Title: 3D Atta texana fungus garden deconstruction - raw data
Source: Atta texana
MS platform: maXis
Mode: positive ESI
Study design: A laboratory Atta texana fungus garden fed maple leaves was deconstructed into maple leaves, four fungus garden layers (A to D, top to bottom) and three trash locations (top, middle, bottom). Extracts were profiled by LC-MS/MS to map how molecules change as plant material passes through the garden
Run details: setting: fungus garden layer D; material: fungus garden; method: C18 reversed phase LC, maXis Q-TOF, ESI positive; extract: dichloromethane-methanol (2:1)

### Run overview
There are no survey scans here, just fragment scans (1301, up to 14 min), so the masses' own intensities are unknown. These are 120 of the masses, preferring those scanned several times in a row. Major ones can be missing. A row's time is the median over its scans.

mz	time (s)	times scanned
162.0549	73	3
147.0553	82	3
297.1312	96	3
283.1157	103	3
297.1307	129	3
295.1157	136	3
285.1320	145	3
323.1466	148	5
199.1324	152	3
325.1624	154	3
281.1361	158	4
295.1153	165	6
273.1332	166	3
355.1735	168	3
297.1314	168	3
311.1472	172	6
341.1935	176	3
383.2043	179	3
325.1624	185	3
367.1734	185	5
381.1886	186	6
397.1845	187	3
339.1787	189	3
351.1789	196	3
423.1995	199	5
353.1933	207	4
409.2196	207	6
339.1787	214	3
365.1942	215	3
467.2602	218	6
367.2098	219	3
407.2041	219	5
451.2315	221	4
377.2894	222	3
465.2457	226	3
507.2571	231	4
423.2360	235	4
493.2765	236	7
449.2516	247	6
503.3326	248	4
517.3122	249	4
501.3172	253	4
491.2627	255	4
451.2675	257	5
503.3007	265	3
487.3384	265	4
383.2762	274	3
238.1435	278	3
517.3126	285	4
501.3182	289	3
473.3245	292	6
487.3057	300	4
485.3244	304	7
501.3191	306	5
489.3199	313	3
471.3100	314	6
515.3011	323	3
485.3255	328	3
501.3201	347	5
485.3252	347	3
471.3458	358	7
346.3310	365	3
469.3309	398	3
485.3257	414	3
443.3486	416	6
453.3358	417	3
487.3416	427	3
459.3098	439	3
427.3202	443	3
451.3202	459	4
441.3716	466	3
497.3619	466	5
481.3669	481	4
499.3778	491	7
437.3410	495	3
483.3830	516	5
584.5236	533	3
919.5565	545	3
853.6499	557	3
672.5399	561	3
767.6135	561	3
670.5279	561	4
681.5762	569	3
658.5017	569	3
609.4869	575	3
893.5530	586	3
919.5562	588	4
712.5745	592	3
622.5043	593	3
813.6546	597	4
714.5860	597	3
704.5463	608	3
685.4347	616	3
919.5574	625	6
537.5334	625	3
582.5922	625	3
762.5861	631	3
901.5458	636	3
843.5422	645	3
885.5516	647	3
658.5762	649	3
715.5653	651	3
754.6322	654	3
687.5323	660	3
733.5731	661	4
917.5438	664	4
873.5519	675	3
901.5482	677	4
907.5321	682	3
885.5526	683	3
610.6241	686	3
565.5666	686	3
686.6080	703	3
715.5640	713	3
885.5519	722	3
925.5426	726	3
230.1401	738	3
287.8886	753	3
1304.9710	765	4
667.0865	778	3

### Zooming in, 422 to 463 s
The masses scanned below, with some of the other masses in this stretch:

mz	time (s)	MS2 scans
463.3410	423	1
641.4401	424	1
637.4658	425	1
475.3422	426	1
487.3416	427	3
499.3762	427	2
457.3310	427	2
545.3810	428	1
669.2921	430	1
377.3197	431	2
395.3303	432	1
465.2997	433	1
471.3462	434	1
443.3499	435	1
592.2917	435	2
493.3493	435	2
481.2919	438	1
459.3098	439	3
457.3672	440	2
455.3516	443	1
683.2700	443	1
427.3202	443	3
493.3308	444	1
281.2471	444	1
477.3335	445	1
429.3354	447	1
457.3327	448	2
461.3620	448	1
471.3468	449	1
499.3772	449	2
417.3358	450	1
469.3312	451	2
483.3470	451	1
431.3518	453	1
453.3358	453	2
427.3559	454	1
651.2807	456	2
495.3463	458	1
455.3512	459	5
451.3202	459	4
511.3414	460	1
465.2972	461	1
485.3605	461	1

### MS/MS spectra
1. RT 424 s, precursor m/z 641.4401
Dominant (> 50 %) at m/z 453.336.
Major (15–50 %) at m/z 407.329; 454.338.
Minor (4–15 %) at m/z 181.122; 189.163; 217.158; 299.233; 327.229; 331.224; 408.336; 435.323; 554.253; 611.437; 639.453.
C39H61O7+; most likely C39H60O7 as [M+H]+. No structure assigned.

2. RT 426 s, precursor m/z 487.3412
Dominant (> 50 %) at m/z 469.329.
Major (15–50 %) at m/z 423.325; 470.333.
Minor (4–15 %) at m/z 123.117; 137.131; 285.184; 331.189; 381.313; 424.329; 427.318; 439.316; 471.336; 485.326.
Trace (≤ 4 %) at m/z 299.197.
C30H47O5+; most likely C30H46O5 as [M+H]+. No structure assigned.

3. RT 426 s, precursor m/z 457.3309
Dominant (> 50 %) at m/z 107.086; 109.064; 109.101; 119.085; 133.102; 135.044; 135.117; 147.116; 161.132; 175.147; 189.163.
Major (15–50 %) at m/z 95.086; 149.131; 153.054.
Best ion formula, uncertain: C29H45O4+.

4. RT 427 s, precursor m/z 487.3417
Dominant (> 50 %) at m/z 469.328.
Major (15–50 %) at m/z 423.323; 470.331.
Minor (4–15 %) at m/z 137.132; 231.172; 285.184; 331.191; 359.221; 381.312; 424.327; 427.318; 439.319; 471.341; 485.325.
C30H47O5+; most likely C30H46O5 as [M+H]+. No structure assigned.

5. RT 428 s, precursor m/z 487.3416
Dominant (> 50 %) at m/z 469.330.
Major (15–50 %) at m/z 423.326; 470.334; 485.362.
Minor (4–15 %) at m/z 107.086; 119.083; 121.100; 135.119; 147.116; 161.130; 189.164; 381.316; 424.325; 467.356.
Precursor loses CH2O2 + H2O to 423.326. The ion is C30H47O5+. A better scan would help confirm this.

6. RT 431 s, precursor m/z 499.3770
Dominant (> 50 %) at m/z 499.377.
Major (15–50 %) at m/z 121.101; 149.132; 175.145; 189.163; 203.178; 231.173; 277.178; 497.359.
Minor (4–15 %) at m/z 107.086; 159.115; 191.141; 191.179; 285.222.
The ion is C32H51O4+.

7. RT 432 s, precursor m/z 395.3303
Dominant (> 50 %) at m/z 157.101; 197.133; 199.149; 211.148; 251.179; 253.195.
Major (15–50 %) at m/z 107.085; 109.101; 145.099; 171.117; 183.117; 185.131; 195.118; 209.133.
The ion is C28H43O+. Class: Steroids and steroid derivatives.
Ranked candidates: Cerevisterol, CC(C)C(C)C=CC(C)C1CCC2C3=CC(O)C4(O)CC(O)CCC4(C)C3CCC21C as [M+H-2H2O]+, p=0.16; ergosta-5,7,22,24(28)-tetraen-3beta-ol, C=C(C=CC(C)C1CCC2C3=CC=C4CC(O)CCC4(C)C3CCC21C)C(C)C as [M+H]+, p=0.14; 2beta,3beta,12alpha-trihydroxyergosta-7,22-diene, CC(C)C(C)C=CC(C)C1CCC2C3=CCC4CC(O)C(O)CC4(C)C3CC(O)C21C as [M+H-2H2O]+, p=0.06; something else, p=0.64

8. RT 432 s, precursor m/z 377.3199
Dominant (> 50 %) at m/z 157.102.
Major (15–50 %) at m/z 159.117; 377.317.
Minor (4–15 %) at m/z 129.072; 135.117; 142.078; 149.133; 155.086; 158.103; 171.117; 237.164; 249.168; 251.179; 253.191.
Best ion formula, uncertain: C28H41+.

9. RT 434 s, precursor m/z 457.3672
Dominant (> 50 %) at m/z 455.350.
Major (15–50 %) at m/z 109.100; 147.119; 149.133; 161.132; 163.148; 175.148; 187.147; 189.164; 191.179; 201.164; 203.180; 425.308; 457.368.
The ion is C30H49O3+.

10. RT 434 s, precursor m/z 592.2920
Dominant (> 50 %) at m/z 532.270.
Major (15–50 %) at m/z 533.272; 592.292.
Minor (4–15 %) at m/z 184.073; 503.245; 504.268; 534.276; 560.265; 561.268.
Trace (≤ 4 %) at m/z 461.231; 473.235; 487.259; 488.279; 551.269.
Precursor loses C2H4O2 to 532.270. C35H38N5O4+; most likely C35H37N5O4 as [M+H]+. No structure assigned. Class: Tetrapyrroles and derivatives.

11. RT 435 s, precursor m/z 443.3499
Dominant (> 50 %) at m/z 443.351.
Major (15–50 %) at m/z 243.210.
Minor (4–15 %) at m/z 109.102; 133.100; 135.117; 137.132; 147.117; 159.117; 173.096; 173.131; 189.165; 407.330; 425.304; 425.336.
Precursor loses 2 H2O to 407.330. The ion is C29H47O3+. A better scan would help confirm this.

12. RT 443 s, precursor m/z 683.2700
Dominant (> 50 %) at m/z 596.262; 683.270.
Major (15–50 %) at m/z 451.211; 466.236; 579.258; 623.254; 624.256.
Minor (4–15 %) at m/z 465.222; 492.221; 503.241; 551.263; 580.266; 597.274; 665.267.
Formula: undetermined. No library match.

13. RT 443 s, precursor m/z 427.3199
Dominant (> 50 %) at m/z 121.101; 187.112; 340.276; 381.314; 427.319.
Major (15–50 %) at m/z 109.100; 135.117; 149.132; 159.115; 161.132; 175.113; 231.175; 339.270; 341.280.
The ion is C28H43O3+.

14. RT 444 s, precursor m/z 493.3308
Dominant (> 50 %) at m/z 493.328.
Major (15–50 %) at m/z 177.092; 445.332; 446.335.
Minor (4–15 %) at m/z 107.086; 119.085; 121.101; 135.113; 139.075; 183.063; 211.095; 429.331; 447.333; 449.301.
Low-mass fragments fit 107.086 C8H11+. Formula: undetermined. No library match.

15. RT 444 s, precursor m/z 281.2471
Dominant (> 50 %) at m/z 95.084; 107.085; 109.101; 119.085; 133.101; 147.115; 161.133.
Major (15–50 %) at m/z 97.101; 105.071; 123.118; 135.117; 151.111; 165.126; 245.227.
The ion is C18H33O2+.

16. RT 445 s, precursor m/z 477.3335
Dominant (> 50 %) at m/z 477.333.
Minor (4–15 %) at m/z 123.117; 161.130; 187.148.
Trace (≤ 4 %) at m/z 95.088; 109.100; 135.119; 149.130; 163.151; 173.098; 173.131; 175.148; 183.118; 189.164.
Best ion formula, uncertain: C30H46NaO3+.

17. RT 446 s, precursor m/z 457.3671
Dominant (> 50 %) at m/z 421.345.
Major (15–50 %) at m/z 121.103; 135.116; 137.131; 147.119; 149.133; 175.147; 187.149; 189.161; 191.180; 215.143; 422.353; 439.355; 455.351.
Precursor loses 2 H2O to 421.345. Best ion formula, uncertain: C30H49O3+. A better scan would help confirm this.

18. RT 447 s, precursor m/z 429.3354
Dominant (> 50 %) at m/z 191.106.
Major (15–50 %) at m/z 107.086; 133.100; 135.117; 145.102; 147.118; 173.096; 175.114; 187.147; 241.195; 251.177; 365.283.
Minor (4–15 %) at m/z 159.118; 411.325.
Precursor loses H2O to 411.325. C28H45O3+; most likely C28H44O3 as [M+H]+. No structure assigned.
Ranked candidates for C28H44O3 [M+H]+: Ergosterol peroxide, CC(C)C(C)C=CC(C)C1CCC2C1(C)CCC1C23C=CC2(CC(O)CCC12C)OO3, p=0.24; 3beta,5alpha-dihydroxyergosta-7,22-dien-6-one, CC(C)C(C)C=CC(C)C1CCC2C3=CC(=O)C4(O)CC(O)CCC4(C)C3CCC21C, p=0.22; Ananstrep C, CC(C)C(C)C=CC(C)C1CCC2C3=C(CCC21C)C1(C)CCC(O)CC12OC2C3O, p=0.07; something else, p=0.47

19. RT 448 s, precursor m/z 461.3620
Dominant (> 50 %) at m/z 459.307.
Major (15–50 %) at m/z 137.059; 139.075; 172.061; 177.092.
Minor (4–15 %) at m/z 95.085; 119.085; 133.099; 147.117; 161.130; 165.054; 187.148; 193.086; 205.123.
Best ion formula, uncertain: C29H49O4+. Much of the strong signal is not assigned to this ion.

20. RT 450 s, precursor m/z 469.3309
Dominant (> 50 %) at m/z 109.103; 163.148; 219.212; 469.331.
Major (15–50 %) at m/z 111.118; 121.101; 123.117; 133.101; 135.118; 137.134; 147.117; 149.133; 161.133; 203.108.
The ion is C30H45O4+. A better scan would help confirm this.

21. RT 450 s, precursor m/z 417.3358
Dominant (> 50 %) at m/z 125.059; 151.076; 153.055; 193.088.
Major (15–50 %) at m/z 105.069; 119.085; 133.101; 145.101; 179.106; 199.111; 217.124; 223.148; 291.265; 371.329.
The ion is C27H45O3+. Class: Steroids and steroid derivatives.
Ranked candidates for C27H44O3 [M+H]+: Calcitriol, C=C1C(=CC=C2CCCC3(C)C2CCC3C(C)CCCC(C)(C)O)CC(O)CC1O, p=0.31; Secalciferol, C=C1CCC(O)CC1=CC=C1CCCC2(C)C1CCC2C(C)CCC(O)C(C)(C)O, p=0.26; Tacalcitol, C=C1C(=CC=C2CCCC3(C)C2CCC3C(C)CCC(O)C(C)C)CC(O)CC1O, p=0.10; something else, p=0.33

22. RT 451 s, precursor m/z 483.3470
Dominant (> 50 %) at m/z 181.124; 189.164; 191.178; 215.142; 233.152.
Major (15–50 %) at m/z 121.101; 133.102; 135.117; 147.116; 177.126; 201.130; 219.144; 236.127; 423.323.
The ion is C31H47O4+.

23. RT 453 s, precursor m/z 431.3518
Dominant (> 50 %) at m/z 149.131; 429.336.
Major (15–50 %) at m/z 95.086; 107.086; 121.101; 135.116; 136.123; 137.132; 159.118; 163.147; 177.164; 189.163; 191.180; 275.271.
The ion is C28H47O3+. A better scan would help confirm this.

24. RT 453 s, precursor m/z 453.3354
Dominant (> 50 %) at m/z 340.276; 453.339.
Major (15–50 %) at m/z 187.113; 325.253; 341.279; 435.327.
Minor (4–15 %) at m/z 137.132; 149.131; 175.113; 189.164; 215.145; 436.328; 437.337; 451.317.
Precursor loses H2O to 435.327. The ion is C30H45O3+. A better scan would help confirm this.

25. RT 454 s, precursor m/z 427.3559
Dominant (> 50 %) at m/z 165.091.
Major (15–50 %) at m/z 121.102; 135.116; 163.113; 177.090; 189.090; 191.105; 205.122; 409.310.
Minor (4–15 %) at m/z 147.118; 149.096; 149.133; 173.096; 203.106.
The ion is C29H47O2+.

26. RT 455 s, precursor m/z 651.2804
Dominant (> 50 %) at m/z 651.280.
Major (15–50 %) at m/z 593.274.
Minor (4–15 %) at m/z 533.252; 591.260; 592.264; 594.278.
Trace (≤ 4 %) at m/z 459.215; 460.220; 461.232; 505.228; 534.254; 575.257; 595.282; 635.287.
Precursor loses C2H4O2 to 591.260. Best ion formula, uncertain: C37H39N4O7+. A better scan would help confirm this.

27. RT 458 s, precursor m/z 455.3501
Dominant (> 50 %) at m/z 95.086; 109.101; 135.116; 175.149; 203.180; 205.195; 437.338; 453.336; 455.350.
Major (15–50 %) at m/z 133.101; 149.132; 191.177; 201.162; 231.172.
[M+H]+ of C30H46O3; best candidate, uncertain: Betulonic acid, C=C(C)C1CCC2(C(=O)O)CCC3(C)C(CCC4C5(C)CCC(=O)C(C)(C)C5CCC43C)C12.
Ranked candidates for C30H46O3 [M+H]+: Betulonic acid, C=C(C)C1CCC2(C(=O)O)CCC3(C)C(CCC4C5(C)CCC(=O)C(C)(C)C5CCC43C)C12, p=0.68; something else, p=0.32

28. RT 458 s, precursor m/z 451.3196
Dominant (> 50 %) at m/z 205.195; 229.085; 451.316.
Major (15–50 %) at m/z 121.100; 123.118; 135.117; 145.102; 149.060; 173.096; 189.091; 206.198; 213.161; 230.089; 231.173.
Formula: undetermined. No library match.

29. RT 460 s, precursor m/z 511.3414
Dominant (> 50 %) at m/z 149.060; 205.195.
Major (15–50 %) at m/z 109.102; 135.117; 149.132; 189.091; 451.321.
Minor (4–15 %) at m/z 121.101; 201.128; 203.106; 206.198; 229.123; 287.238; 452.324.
Precursor loses C2H4O2 to 451.321. C32H47O5+; most likely C32H46O5 as [M+H]+. No structure assigned.

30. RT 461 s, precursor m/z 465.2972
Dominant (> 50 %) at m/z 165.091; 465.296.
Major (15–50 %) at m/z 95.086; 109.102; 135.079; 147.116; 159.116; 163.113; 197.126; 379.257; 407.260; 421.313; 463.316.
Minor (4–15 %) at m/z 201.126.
The ion is C28H42NaO4+. This ion alone may not settle the call.

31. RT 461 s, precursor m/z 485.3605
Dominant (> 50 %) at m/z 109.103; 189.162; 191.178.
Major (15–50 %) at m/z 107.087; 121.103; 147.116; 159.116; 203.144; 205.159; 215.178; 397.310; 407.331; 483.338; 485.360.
The ion is C31H49O4+.

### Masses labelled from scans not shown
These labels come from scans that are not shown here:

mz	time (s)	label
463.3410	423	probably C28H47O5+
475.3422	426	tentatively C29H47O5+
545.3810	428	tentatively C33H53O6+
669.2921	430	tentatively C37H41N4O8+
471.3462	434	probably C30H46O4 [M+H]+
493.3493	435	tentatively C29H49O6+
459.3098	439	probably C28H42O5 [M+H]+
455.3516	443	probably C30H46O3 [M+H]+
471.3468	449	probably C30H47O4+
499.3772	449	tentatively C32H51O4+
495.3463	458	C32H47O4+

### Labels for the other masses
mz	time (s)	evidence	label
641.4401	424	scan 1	probably C39H60O7 [M+H]+
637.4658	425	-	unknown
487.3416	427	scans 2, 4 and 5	probably C30H46O5 [M+H]+
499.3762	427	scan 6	probably C32H51O4+
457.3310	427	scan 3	tentatively C29H45O4+
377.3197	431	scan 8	tentatively C28H41+
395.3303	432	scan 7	C28H43O+
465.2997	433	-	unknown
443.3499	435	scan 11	probably C29H47O3+
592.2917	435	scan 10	probably C35H37N5O4 [M+H]+
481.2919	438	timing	probably [M+Na]+ of the molecule that gives 459.3098 (C28H42O5)
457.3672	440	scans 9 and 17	C30H49O3+
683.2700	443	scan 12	unknown
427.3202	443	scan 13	C28H43O3+
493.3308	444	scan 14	unknown
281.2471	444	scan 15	C18H33O2+
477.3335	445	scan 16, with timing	probably [M+Na]+ of the molecule that gives 455.3516 (C30H46O3)
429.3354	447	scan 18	probably C28H44O3 [M+H]+
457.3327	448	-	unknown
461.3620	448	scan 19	tentatively C29H49O4+ (the spectrum may be mixed)
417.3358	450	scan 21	C27H45O3+
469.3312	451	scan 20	probably C30H45O4+
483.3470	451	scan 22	C31H47O4+
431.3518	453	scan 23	probably C28H47O3+
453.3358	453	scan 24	probably C30H45O3+
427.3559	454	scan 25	C29H47O2+
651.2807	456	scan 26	tentatively C37H39N4O7+
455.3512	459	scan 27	tentatively Betulonic acid, C30H46O3 [M+H]+
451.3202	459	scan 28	unknown
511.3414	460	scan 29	probably C32H46O5 [M+H]+
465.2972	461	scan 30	probably C28H42NaO4+
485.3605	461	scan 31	probably C31H49O4+

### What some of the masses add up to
- At 439 s, 2 masses probably come from one molecule, C28H42O5: 459.3098 [M+H]+ and 481.2919 [M+Na]+.
- At 443 s, 2 masses probably come from one molecule, C30H46O3: 455.3516 [M+H]+ and 477.3335 [M+Na]+.